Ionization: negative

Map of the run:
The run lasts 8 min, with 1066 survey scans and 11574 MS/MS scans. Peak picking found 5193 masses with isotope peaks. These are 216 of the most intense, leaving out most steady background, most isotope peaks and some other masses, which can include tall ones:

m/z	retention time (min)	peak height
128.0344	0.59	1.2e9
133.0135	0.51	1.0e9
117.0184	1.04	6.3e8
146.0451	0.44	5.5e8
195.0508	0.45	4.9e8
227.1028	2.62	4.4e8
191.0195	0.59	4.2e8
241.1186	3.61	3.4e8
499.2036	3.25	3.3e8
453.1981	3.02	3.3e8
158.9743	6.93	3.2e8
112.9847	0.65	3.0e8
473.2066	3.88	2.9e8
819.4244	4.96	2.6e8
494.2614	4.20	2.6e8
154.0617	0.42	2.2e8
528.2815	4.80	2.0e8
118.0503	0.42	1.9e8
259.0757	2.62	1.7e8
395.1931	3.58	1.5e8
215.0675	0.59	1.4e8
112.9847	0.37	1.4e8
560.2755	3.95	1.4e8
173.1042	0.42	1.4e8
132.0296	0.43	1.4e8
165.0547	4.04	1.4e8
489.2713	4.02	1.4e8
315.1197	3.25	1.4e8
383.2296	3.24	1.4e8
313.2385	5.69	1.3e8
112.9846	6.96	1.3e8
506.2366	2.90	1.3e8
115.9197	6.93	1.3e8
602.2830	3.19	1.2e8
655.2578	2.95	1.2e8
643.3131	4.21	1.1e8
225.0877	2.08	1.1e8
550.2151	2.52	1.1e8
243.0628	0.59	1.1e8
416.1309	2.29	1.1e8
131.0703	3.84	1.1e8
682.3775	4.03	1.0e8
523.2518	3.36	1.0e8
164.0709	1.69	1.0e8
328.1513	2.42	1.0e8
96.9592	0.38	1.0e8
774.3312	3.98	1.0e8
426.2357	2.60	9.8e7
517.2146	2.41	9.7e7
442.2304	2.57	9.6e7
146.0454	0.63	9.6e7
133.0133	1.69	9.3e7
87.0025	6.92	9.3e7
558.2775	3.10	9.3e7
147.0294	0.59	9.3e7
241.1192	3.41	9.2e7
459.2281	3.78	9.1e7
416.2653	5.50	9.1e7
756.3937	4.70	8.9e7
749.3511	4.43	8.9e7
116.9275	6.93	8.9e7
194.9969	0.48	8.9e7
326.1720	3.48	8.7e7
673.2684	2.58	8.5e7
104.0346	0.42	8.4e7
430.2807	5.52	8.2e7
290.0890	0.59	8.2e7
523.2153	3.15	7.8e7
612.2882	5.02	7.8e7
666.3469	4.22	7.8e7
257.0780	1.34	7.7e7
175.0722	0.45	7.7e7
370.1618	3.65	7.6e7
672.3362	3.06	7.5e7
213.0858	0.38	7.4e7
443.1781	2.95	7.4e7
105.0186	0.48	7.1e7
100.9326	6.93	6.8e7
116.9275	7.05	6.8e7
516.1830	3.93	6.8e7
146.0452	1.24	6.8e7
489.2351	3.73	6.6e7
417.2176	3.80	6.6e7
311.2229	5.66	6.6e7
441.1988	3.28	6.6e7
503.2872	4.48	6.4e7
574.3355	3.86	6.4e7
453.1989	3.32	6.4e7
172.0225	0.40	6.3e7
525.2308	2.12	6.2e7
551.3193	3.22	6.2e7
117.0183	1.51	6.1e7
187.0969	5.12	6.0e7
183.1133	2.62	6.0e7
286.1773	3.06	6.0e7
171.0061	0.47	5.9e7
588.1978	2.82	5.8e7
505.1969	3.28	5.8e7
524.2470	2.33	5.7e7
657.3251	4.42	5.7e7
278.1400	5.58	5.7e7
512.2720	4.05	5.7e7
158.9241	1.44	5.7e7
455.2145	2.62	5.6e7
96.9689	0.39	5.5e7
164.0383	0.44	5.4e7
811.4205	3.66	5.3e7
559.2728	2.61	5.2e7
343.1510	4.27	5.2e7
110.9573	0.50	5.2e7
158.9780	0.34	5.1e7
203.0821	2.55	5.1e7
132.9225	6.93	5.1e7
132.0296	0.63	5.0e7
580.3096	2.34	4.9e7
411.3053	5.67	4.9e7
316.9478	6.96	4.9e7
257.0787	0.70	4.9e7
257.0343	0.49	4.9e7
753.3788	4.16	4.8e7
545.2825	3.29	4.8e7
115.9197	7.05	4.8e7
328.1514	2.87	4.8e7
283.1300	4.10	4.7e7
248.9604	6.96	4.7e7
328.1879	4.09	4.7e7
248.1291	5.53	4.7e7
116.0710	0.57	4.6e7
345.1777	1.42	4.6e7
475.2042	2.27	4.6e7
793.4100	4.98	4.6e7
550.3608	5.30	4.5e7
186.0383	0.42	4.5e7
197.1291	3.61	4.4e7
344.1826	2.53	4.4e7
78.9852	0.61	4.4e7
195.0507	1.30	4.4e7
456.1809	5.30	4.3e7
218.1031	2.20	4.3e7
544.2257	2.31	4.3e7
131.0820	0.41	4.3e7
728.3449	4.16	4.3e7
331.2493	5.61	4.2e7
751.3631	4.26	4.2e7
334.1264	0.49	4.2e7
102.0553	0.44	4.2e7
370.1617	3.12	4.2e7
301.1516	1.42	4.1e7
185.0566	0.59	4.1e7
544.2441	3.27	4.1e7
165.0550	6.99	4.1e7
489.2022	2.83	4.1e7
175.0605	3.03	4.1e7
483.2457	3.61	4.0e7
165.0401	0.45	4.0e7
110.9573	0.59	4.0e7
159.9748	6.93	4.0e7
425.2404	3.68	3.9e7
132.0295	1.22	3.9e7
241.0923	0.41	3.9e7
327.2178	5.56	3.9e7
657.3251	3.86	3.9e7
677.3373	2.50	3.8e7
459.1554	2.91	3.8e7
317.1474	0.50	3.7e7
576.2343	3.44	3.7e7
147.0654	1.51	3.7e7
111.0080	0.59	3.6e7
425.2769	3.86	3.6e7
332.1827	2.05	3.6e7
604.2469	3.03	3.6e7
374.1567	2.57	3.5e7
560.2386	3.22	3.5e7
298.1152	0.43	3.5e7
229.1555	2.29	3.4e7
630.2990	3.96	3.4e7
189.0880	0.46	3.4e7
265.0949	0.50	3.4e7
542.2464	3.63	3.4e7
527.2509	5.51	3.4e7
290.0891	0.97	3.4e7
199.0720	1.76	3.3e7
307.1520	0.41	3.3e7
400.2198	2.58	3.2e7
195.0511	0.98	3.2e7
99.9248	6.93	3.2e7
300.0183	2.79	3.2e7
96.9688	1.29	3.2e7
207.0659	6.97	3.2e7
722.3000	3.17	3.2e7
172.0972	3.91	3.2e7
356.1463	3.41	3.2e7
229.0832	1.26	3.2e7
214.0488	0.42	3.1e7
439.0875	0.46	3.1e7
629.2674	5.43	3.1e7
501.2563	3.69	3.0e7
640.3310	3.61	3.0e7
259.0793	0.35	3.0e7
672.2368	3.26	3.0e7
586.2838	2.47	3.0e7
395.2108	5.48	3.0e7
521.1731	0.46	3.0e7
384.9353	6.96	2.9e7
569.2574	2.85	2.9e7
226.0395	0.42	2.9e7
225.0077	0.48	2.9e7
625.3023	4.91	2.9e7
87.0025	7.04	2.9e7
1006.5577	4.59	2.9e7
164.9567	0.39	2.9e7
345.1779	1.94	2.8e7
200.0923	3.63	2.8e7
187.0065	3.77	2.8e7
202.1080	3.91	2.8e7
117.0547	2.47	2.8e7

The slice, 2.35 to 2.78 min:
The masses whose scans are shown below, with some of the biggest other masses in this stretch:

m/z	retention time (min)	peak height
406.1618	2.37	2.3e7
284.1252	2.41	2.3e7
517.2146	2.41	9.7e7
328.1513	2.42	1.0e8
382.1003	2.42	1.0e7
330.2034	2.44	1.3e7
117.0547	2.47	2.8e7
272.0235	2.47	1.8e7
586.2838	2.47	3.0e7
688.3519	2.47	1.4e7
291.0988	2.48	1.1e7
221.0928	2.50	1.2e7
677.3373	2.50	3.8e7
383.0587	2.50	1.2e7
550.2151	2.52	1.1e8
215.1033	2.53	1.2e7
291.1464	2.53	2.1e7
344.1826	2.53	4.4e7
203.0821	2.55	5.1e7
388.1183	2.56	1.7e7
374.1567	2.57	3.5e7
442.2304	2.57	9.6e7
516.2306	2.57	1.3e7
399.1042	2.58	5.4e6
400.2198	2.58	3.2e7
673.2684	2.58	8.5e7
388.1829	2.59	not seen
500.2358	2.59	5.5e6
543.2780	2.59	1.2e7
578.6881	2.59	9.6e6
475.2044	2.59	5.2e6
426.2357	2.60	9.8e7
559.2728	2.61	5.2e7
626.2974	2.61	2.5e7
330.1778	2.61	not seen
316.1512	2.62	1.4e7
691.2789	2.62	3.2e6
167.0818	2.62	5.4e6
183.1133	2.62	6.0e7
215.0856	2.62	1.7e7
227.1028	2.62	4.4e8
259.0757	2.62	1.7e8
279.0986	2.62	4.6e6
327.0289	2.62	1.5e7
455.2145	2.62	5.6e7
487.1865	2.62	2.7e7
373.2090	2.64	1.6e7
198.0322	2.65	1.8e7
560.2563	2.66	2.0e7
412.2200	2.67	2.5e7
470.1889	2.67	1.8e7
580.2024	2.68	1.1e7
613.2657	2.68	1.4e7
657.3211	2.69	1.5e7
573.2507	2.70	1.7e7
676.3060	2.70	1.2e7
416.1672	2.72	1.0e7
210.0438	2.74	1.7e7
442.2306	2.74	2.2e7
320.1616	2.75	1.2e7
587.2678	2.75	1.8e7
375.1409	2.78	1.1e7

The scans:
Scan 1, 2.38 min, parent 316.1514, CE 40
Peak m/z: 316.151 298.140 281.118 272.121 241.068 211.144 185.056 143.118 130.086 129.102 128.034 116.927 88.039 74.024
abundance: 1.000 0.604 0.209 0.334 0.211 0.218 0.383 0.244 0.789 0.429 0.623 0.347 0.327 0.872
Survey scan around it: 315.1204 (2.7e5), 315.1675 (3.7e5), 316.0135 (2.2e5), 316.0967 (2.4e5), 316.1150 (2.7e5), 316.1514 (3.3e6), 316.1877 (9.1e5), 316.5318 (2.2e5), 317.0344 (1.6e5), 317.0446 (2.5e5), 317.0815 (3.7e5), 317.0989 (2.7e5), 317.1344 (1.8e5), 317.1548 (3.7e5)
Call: Best ion formula, uncertain: C13H22N3O6-.
Fragment ions:
  74.024 C2H4NO2-
  88.039 C3H6NO2-
  128.034 C5H6NO3-
  129.102 C6H13N2O-
  130.086 C6H12NO2-
  143.118 C7H15N2O-
  185.056 C7H9N2O4-
  211.144 C11H19N2O2-
  272.121 C11H18N3O5-
  298.140 C13H20N3O5-
  316.151 C13H22N3O6- precursor

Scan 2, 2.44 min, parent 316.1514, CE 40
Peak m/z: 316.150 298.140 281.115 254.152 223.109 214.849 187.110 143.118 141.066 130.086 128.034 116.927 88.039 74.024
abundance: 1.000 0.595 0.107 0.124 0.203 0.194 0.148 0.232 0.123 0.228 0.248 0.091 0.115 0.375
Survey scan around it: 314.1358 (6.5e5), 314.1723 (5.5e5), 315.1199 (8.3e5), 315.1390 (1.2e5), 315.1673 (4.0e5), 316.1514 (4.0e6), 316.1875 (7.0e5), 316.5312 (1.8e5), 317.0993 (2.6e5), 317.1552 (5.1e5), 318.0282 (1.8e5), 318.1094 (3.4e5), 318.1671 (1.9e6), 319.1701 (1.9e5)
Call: Ion C13H22N3O6-, likely [M-H]- of C13H23N3O6; structure open.
Fragment ions:
  74.024 C2H4NO2-
  88.039 C3H6NO2-
  128.034 C5H6NO3-
  130.086 C6H12NO2-
  141.066 C6H9N2O2-
  143.118 C7H15N2O-
  298.140 C13H20N3O5-
  316.150 C13H22N3O6- precursor

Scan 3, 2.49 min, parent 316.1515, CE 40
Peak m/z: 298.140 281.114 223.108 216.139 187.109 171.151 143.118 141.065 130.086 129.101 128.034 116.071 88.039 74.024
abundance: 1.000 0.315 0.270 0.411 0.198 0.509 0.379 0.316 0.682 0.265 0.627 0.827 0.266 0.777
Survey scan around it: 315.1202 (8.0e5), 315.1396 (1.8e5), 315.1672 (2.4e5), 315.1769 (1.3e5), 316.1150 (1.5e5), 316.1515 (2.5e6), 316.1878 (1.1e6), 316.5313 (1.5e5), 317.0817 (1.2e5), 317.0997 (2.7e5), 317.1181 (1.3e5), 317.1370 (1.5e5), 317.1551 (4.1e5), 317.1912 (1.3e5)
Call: Ion C13H22N3O6-, likely [M-H]- of C13H23N3O6; structure open.
Chance of each structure for C13H23N3O6 [M-H]-:
  Gly-Glu-Leu, CC(C)CC(NC(=O)C(CCC(=O)O)NC(=O)CN)C(=O)O: 0.07
  Gly-Glu-Ile, CCC(C)C(NC(=O)C(CCC(=O)O)NC(=O)CN)C(=O)O: 0.07
  something else: 0.86
Fragment ions:
  74.024 C2H4NO2-
  88.039 C3H6NO2-
  116.071 C5H10NO2-
  128.034 C5H6NO3-
  129.101 C6H13N2O-
  130.086 C6H12NO2-
  141.065 C6H9N2O2-
  143.118 C7H15N2O-
  187.109 C8H15N2O3-
  223.108 C11H15N2O3-
  281.114 C13H17N2O5-
  298.140 C13H20N3O5-

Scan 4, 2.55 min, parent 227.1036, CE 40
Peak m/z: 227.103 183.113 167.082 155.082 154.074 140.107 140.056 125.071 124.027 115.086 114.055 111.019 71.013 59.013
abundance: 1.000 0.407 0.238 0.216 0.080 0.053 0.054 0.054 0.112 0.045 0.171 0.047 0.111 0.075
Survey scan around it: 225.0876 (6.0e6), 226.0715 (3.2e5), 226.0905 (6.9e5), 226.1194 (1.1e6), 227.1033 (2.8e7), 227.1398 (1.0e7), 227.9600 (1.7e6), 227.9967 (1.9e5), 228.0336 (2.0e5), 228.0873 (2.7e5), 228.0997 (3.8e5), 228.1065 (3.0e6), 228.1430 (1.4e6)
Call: Ion formula C10H15N2O4-; adduct and structure open. Likely class: Carboxylic acids and derivatives. Possibly formed in the source.
Fragment ions:
  59.013 C2H3O2-
  71.013 C3H3O2-
  111.019 C4H3N2O2-
  114.055 C5H8NO2-
  115.086 C5H11N2O-
  125.071 C6H9N2O-
  140.107 C8H14NO-
  155.082 C7H11N2O2-
  167.082 C8H11N2O2-
  183.113 C9H15N2O2-
  227.103 C10H15N2O4- precursor

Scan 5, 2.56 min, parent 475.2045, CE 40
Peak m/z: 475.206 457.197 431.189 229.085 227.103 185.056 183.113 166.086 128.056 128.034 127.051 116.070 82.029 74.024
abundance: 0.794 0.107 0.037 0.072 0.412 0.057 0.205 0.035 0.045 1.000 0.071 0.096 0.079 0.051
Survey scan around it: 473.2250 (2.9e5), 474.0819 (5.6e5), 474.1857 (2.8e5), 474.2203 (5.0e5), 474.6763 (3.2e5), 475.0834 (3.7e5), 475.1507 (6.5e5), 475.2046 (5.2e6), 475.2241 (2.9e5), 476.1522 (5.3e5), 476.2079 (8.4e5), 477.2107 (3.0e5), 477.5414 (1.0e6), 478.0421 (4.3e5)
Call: Low-mass fragments fit 128.034 C5H6NO3-, 116.070 C5H10NO2-, 74.024 C2H4NO2-. Tentative formulas, best first: C19H31N4O10- 0.36; C24H31N2O8- 0.12.

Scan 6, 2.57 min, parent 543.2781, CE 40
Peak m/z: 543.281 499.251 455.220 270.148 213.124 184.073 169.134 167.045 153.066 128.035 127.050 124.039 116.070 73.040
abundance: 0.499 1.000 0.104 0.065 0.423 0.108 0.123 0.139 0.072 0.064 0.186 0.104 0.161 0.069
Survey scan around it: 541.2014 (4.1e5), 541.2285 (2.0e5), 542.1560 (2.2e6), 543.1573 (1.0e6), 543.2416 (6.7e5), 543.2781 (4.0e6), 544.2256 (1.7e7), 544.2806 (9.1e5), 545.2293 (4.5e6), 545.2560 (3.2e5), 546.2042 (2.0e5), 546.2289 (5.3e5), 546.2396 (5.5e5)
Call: Low-mass fragments fit 169.134 C9H17N2O-, 116.070 C5H10NO2-, 73.040 C2H5N2O-.

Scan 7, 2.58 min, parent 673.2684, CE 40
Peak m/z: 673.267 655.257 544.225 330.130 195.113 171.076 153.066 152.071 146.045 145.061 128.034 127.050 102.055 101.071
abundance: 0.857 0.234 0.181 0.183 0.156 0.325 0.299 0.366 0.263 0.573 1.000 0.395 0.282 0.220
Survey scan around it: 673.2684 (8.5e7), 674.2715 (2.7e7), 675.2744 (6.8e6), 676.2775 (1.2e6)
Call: Losses from the precursor: H2O to 655.257, C5H7NO3 to 544.225. Low-mass fragments fit 128.034 C5H6NO3-, 102.055 C4H8NO2-, 101.071 C4H9N2O-.

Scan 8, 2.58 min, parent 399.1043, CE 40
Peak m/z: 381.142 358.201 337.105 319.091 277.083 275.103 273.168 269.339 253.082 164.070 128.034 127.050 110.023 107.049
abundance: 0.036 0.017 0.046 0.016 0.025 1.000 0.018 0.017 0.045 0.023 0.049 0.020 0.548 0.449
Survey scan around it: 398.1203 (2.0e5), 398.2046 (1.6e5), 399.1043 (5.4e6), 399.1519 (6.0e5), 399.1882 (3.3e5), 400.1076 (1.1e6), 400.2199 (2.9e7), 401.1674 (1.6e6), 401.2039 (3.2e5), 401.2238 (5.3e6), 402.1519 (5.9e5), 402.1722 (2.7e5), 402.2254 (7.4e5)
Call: No confident match or formula.

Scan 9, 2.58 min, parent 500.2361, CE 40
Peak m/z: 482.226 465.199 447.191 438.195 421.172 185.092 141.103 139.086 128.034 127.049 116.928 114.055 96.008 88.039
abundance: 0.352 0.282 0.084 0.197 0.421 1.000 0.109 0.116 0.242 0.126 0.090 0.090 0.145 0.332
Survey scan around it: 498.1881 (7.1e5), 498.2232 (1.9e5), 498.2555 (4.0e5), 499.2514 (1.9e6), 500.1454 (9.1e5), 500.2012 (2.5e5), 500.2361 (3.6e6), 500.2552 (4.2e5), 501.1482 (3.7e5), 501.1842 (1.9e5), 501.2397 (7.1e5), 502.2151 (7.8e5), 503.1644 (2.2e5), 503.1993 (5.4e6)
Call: Low-mass fragments fit 128.034 C5H6NO3-, 114.055 C5H8NO2-, 96.008 C4H2NO2-, 88.039 C3H6NO2-. Tentative formulas, best first: C26H34N3O7- 0.10.

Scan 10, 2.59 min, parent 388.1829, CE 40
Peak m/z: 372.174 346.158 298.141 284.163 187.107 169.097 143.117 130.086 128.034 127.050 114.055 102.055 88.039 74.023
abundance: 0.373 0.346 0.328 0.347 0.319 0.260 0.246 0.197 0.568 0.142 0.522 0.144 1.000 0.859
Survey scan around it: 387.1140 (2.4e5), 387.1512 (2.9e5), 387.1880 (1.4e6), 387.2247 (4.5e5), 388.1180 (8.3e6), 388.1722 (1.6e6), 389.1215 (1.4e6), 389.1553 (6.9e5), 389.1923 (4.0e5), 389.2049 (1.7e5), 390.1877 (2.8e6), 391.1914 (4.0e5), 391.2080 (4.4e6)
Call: Low-mass fragments fit 128.034 C5H6NO3-, 114.055 C5H8NO2-, 102.055 C4H8NO2-, 88.039 C3H6NO2-, 74.023 C2H4NO2-. Possible markers: 74.023 (glycinate).

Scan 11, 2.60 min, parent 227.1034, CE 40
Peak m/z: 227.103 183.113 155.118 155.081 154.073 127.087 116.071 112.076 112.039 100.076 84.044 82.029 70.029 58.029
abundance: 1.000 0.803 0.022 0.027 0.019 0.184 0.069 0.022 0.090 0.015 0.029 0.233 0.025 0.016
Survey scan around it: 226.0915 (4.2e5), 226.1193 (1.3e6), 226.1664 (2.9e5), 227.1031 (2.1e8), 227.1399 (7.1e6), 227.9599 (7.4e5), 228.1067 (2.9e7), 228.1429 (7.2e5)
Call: Ion formula C10H15N2O4-; adduct and structure open. Possibly formed in the source.
Fragment ions:
  82.029 C4H4NO-
  112.039 C5H6NO2-
  116.071 C5H10NO2-
  127.087 C6H11N2O-
  183.113 C9H15N2O2-
  227.103 C10H15N2O4- precursor

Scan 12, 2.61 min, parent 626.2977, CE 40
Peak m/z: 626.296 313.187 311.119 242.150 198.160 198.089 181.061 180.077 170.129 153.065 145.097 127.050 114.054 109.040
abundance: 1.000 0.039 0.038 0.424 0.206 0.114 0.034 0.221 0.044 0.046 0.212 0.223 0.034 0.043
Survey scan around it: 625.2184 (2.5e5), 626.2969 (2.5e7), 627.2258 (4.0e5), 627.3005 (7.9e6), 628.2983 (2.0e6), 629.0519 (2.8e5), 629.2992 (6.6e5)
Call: Unassigned.

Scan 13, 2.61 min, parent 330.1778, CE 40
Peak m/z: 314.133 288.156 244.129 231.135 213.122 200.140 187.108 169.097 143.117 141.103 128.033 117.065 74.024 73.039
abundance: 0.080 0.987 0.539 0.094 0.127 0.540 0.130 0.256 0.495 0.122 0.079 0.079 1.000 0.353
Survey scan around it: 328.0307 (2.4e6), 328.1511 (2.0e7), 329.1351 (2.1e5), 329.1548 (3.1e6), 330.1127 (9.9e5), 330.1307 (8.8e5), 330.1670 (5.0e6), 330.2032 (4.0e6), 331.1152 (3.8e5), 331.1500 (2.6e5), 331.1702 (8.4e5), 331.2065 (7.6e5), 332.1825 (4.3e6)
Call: Low-mass fragments fit 141.103 C7H13N2O-, 117.065 C4H9N2O2-, 74.024 C2H4NO2-, 73.039 C2H5N2O-. Possible markers: 74.024 (glycinate). Tentative formulas, best first: C13H24N5O5- 0.18.

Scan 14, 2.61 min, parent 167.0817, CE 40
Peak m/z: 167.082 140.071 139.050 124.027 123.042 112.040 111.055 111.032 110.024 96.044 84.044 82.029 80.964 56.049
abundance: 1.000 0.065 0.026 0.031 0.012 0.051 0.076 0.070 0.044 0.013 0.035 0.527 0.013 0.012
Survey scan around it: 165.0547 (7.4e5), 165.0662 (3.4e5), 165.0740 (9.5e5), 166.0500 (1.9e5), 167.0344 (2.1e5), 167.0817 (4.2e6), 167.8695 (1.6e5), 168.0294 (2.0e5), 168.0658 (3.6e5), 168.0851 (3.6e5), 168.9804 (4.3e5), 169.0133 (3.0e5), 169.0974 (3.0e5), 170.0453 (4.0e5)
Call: Appears at about the same time as scan 4, which has this ion among its fragments, so it may be a piece broken off in the ion source. Without that clue: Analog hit: Rolicyprine | O=C1CCC(C(=O)NC2CC2c2ccccc2)N1 | [M-H]- | delta -76.0313 | -C6H4. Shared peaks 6, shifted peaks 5. That gives C8H12N2O2 ([M-H]-). The link is tentative.
Fragment ions:
  56.049 C3H6N-
  82.029 C4H4NO-
  84.044 C4H6NO-
  96.044 C5H6NO-
  110.024 C5H4NO2-
  111.055 C5H7N2O-
  112.040 C5H6NO2-
  139.050 C6H7N2O2-
  140.071 C7H10NO2-
  167.082 C8H11N2O2- precursor

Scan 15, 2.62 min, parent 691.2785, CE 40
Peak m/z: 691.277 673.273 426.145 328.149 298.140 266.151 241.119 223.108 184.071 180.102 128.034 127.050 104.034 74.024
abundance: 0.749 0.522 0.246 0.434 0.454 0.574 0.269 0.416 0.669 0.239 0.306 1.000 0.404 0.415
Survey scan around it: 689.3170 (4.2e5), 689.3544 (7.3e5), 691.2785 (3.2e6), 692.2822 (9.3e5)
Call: Low-mass fragments fit 128.034 C5H6NO3-, 104.034 C3H6NO3-, 74.024 C2H4NO2-. Possible markers: 74.024 (glycinate).

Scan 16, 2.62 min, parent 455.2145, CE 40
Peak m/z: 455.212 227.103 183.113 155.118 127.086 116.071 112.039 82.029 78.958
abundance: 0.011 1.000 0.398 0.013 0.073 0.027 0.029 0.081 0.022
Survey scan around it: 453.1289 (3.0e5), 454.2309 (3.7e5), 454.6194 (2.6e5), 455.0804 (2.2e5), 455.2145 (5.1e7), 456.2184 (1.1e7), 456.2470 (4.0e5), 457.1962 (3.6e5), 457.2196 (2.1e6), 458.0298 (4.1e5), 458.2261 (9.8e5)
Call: Best ion formula, uncertain: C20H31N4O8-.
Fragment ions:
  82.029 C4H4NO-
  127.086 C6H11N2O-
  183.113 C9H15N2O2-
  227.103 C10H15N2O4-
  455.212 C20H31N4O8- precursor

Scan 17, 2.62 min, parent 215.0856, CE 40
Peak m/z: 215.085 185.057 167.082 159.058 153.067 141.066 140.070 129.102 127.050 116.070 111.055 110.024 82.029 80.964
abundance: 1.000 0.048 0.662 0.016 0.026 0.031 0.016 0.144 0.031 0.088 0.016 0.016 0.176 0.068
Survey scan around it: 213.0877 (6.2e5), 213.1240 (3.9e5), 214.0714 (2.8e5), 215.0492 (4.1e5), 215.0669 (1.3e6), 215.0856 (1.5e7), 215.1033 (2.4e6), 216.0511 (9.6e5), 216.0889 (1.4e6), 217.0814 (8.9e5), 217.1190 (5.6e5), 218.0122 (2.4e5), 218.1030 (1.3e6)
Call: Best ion formula, uncertain: C9H15N2O2S-. Possibly formed in the source.
Fragment ions:
  82.029 C4H4NO-
  116.070 C5H10NO2-
  127.050 C5H7N2O2-
  129.102 C6H13N2O-
  141.066 C6H9N2O2-
  167.082 C8H11N2O2-
  215.085 C9H15N2O2S- precursor

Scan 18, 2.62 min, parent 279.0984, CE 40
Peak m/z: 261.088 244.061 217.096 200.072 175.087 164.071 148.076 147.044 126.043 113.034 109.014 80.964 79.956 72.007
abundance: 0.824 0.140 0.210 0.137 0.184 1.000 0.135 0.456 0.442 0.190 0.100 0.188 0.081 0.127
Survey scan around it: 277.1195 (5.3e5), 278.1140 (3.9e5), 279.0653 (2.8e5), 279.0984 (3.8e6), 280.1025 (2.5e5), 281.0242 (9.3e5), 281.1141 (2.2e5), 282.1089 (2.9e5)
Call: Neutral formula C13H16N2O5 ([M-H]-); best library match Asp-Phe, SMILES NC(CC(=O)O)C(=O)NC(Cc1ccccc1)C(=O)O.
Fragment ions:
  72.007 C2H2NO2-
  109.014 C2H5O5-
  113.034 C4H5N2O2-
  147.044 C9H7O2-
  148.076 C9H10NO-
  164.071 C9H10NO2-
  175.087 C10H11N2O-
  217.096 C12H13N2O2-
  244.061 C13H10NO4-

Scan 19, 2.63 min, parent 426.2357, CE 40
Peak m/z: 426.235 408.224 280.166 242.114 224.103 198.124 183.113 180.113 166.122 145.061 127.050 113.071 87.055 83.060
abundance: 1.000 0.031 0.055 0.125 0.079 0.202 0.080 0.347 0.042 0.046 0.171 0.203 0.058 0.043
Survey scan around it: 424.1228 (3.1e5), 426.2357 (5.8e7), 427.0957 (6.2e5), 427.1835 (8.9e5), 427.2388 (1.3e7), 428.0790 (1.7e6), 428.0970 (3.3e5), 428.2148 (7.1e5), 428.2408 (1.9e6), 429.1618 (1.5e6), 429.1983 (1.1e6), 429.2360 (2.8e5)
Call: Ion formula C19H32N5O6-; adduct and structure open. This scan alone may not settle the call.
Fragment ions:
  83.060 C4H7N2-
  87.055 C3H7N2O-
  113.071 C5H9N2O-
  127.050 C5H7N2O2-
  145.061 C5H9N2O3-
  166.122 C10H16NO-
  180.113 C9H14N3O-
  183.113 C9H15N2O2-
  198.124 C9H16N3O2-
  224.103 C10H14N3O3-
  408.224 C19H30N5O5-
  426.235 C19H32N5O6- precursor

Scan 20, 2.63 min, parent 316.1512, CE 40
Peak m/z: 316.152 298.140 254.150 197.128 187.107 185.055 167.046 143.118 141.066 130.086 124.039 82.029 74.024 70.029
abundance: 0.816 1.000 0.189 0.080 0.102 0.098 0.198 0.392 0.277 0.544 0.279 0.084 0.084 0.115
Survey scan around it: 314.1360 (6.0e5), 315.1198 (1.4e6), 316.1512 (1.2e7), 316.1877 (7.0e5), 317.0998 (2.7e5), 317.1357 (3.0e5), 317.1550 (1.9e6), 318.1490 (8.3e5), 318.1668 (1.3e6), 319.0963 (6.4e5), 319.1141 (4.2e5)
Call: Ion C13H22N3O6-, likely [M-H]- of C13H23N3O6; structure open.
Fragment ions:
  70.029 C3H4NO-
  74.024 C2H4NO2-
  82.029 C4H4NO-
  124.039 C6H6NO2-
  130.086 C6H12NO2-
  141.066 C6H9N2O2-
  143.118 C7H15N2O-
  167.046 C7H7N2O3-
  185.055 C7H9N2O4-
  187.107 C8H15N2O3-
  197.128 C10H17N2O2-
  254.150 C12H20N3O3-
  298.140 C13H20N3O5-
  316.152 C13H22N3O6- precursor

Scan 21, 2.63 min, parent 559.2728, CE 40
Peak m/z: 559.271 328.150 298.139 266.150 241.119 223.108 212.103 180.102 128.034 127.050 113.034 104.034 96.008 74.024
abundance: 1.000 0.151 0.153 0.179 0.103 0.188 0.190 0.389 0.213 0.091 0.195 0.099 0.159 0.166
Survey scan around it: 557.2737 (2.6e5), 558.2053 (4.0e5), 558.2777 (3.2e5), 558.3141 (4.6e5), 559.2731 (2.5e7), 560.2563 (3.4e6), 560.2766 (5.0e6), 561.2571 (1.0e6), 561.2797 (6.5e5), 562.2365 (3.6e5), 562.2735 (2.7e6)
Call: Low-mass fragments fit 128.034 C5H6NO3-, 104.034 C3H6NO3-, 96.008 C4H2NO2-, 74.024 C2H4NO2-. Possible markers: 74.024 (glycinate).

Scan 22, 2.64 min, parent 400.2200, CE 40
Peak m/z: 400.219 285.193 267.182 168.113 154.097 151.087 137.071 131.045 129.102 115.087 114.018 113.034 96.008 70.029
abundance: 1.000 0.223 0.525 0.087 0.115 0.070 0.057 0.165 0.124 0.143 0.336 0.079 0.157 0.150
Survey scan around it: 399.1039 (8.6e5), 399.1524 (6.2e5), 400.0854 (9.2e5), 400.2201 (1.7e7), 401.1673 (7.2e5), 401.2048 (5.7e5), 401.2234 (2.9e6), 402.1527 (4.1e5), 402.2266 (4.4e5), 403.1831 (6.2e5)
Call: Ion C17H30N5O6-, likely [M-H]- of C17H31N5O6; structure open.
Fragment ions:
  70.029 C3H4NO-
  96.008 C4H2NO2-
  113.034 C4H5N2O2-
  114.018 C4H4NO3-
  115.087 C5H11N2O-
  129.102 C6H13N2O-
  131.045 C4H7N2O3-
  137.071 C7H9N2O-
  151.087 C8H11N2O-
  154.097 C7H12N3O-
  168.113 C8H14N3O-
  400.219 C17H30N5O6- precursor

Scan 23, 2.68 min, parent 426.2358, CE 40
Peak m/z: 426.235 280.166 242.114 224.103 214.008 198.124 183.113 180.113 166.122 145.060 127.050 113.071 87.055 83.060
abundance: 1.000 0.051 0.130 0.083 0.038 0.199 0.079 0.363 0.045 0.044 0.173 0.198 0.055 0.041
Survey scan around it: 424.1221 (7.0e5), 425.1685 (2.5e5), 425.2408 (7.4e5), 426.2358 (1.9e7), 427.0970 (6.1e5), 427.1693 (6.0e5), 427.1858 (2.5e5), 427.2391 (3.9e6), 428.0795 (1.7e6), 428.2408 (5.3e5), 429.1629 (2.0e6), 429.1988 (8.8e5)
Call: Ion formula C19H32N5O6-; adduct and structure open. Likely class: Polypeptides.
Fragment ions:
  83.060 C4H7N2-
  87.055 C3H7N2O-
  113.071 C5H9N2O-
  127.050 C5H7N2O2-
  145.060 C5H9N2O3-
  166.122 C10H16NO-
  180.113 C9H14N3O-
  183.113 C9H15N2O2-
  198.124 C9H16N3O2-
  214.008 C6H4N3O6-
  224.103 C10H14N3O3-
  426.235 C19H32N5O6- precursor

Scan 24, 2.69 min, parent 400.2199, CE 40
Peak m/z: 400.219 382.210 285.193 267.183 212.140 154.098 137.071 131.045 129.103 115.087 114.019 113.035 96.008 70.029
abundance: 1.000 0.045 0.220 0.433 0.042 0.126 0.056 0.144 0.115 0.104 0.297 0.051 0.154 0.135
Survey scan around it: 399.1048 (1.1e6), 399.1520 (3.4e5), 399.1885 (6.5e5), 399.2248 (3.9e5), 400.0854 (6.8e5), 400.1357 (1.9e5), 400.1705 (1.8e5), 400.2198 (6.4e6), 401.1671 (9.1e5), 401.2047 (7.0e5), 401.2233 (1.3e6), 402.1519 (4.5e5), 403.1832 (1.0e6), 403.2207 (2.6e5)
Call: Ion C17H30N5O6-, likely [M-H]- of C17H31N5O6; structure open.
Fragment ions:
  70.029 C3H4NO-
  96.008 C4H2NO2-
  113.035 C4H5N2O2-
  114.019 C4H4NO3-
  115.087 C5H11N2O-
  129.103 C6H13N2O-
  131.045 C4H7N2O3-
  137.071 C7H9N2O-
  154.098 C7H12N3O-
  400.219 C17H30N5O6- precursor

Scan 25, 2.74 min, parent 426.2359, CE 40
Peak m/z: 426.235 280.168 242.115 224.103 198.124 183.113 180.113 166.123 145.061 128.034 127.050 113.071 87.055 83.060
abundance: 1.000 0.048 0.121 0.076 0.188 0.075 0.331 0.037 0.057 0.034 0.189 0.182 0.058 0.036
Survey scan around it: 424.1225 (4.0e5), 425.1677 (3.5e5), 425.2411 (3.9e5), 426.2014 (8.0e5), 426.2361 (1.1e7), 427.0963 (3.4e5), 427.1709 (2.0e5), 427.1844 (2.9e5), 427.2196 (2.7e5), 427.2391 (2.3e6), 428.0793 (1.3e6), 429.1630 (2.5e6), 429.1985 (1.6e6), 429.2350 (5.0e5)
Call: Ion formula C19H32N5O6-; adduct and structure open.
Fragment ions:
  83.060 C4H7N2-
  87.055 C3H7N2O-
  113.071 C5H9N2O-
  127.050 C5H7N2O2-
  128.034 C5H6NO3-
  145.061 C5H9N2O3-
  166.123 C10H16NO-
  180.113 C9H14N3O-
  183.113 C9H15N2O2-
  198.124 C9H16N3O2-
  224.103 C10H14N3O3-
  426.235 C19H32N5O6- precursor

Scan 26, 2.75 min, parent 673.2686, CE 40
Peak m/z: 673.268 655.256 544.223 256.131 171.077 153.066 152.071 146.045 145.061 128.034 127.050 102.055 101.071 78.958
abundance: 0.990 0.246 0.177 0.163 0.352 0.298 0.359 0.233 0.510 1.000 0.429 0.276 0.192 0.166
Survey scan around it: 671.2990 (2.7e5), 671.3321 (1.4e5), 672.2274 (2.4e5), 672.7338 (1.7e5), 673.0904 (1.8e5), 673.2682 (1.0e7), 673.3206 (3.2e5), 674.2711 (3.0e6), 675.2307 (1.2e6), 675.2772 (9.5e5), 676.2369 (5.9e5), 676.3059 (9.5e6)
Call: Losses from the precursor: H2O to 655.256, C5H7NO3 to 544.223. Low-mass fragments fit 128.034 C5H6NO3-, 102.055 C4H8NO2-, 101.071 C4H9N2O-.

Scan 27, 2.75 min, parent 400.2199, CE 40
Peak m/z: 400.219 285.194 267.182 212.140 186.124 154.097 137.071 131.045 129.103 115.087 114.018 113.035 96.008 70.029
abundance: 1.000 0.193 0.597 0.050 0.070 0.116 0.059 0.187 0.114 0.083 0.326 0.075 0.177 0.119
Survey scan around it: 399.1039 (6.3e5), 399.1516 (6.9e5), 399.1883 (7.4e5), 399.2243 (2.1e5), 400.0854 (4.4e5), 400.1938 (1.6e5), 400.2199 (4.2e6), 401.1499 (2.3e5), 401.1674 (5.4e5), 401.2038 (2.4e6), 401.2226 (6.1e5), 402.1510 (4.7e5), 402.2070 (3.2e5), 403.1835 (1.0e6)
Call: Ion formula C17H30N5O6-; adduct and structure open. Likely class: Polypeptides.
Fragment ions:
  70.029 C3H4NO-
  96.008 C4H2NO2-
  113.035 C4H5N2O2-
  114.018 C4H4NO3-
  115.087 C5H11N2O-
  129.103 C6H13N2O-
  131.045 C4H7N2O3-
  137.071 C7H9N2O-
  154.097 C7H12N3O-
  186.124 C8H16N3O2-
  212.140 C10H18N3O2-
  400.219 C17H30N5O6- precursor

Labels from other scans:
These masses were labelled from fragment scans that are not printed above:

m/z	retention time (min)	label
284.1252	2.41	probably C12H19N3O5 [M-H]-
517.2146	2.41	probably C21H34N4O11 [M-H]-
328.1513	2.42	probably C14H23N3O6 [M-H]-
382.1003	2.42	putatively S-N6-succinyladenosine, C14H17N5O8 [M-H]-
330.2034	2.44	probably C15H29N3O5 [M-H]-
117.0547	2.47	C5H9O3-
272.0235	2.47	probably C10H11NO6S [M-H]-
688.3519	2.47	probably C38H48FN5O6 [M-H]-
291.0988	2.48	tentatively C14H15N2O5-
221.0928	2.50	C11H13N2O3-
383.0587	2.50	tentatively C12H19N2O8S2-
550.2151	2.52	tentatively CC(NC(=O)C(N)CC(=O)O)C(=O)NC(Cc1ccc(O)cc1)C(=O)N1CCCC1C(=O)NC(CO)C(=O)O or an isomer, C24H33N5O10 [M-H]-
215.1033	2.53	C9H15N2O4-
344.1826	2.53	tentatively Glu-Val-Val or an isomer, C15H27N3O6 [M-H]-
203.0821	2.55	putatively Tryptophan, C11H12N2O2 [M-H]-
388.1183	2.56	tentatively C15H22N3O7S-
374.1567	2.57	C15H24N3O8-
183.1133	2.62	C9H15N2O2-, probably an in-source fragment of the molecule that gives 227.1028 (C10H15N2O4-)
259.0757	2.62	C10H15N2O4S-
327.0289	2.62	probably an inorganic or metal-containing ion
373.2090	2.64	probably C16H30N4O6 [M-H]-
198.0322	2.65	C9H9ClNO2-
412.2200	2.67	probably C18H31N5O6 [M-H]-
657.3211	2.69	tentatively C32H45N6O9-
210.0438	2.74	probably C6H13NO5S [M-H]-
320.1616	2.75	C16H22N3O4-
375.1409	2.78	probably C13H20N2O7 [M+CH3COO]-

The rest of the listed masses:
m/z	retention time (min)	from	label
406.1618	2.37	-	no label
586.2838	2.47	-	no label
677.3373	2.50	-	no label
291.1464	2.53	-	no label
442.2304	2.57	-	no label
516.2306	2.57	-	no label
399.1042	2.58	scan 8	no label
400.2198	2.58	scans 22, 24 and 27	probably C17H31N5O6 [M-H]-
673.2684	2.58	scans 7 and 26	no label
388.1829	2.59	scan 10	no label
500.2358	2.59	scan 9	no label
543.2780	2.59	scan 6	no label
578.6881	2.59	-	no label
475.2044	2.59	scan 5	no label
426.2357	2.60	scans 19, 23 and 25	probably C19H32N5O6-
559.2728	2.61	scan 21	no label
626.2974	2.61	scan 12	no label
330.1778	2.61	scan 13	no label
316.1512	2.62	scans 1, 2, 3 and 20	probably C13H23N3O6 [M-H]-
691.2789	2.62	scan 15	no label
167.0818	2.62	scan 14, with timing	C8H11N2O2-, probably an in-source fragment of the molecule that gives 227.1028 (C10H15N2O4-)
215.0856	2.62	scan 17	tentatively C9H15N2O2S-
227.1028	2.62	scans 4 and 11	C10H15N2O4-
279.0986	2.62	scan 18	putatively Asp-Phe, C13H16N2O5 [M-H]-
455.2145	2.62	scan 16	tentatively C20H31N4O8-
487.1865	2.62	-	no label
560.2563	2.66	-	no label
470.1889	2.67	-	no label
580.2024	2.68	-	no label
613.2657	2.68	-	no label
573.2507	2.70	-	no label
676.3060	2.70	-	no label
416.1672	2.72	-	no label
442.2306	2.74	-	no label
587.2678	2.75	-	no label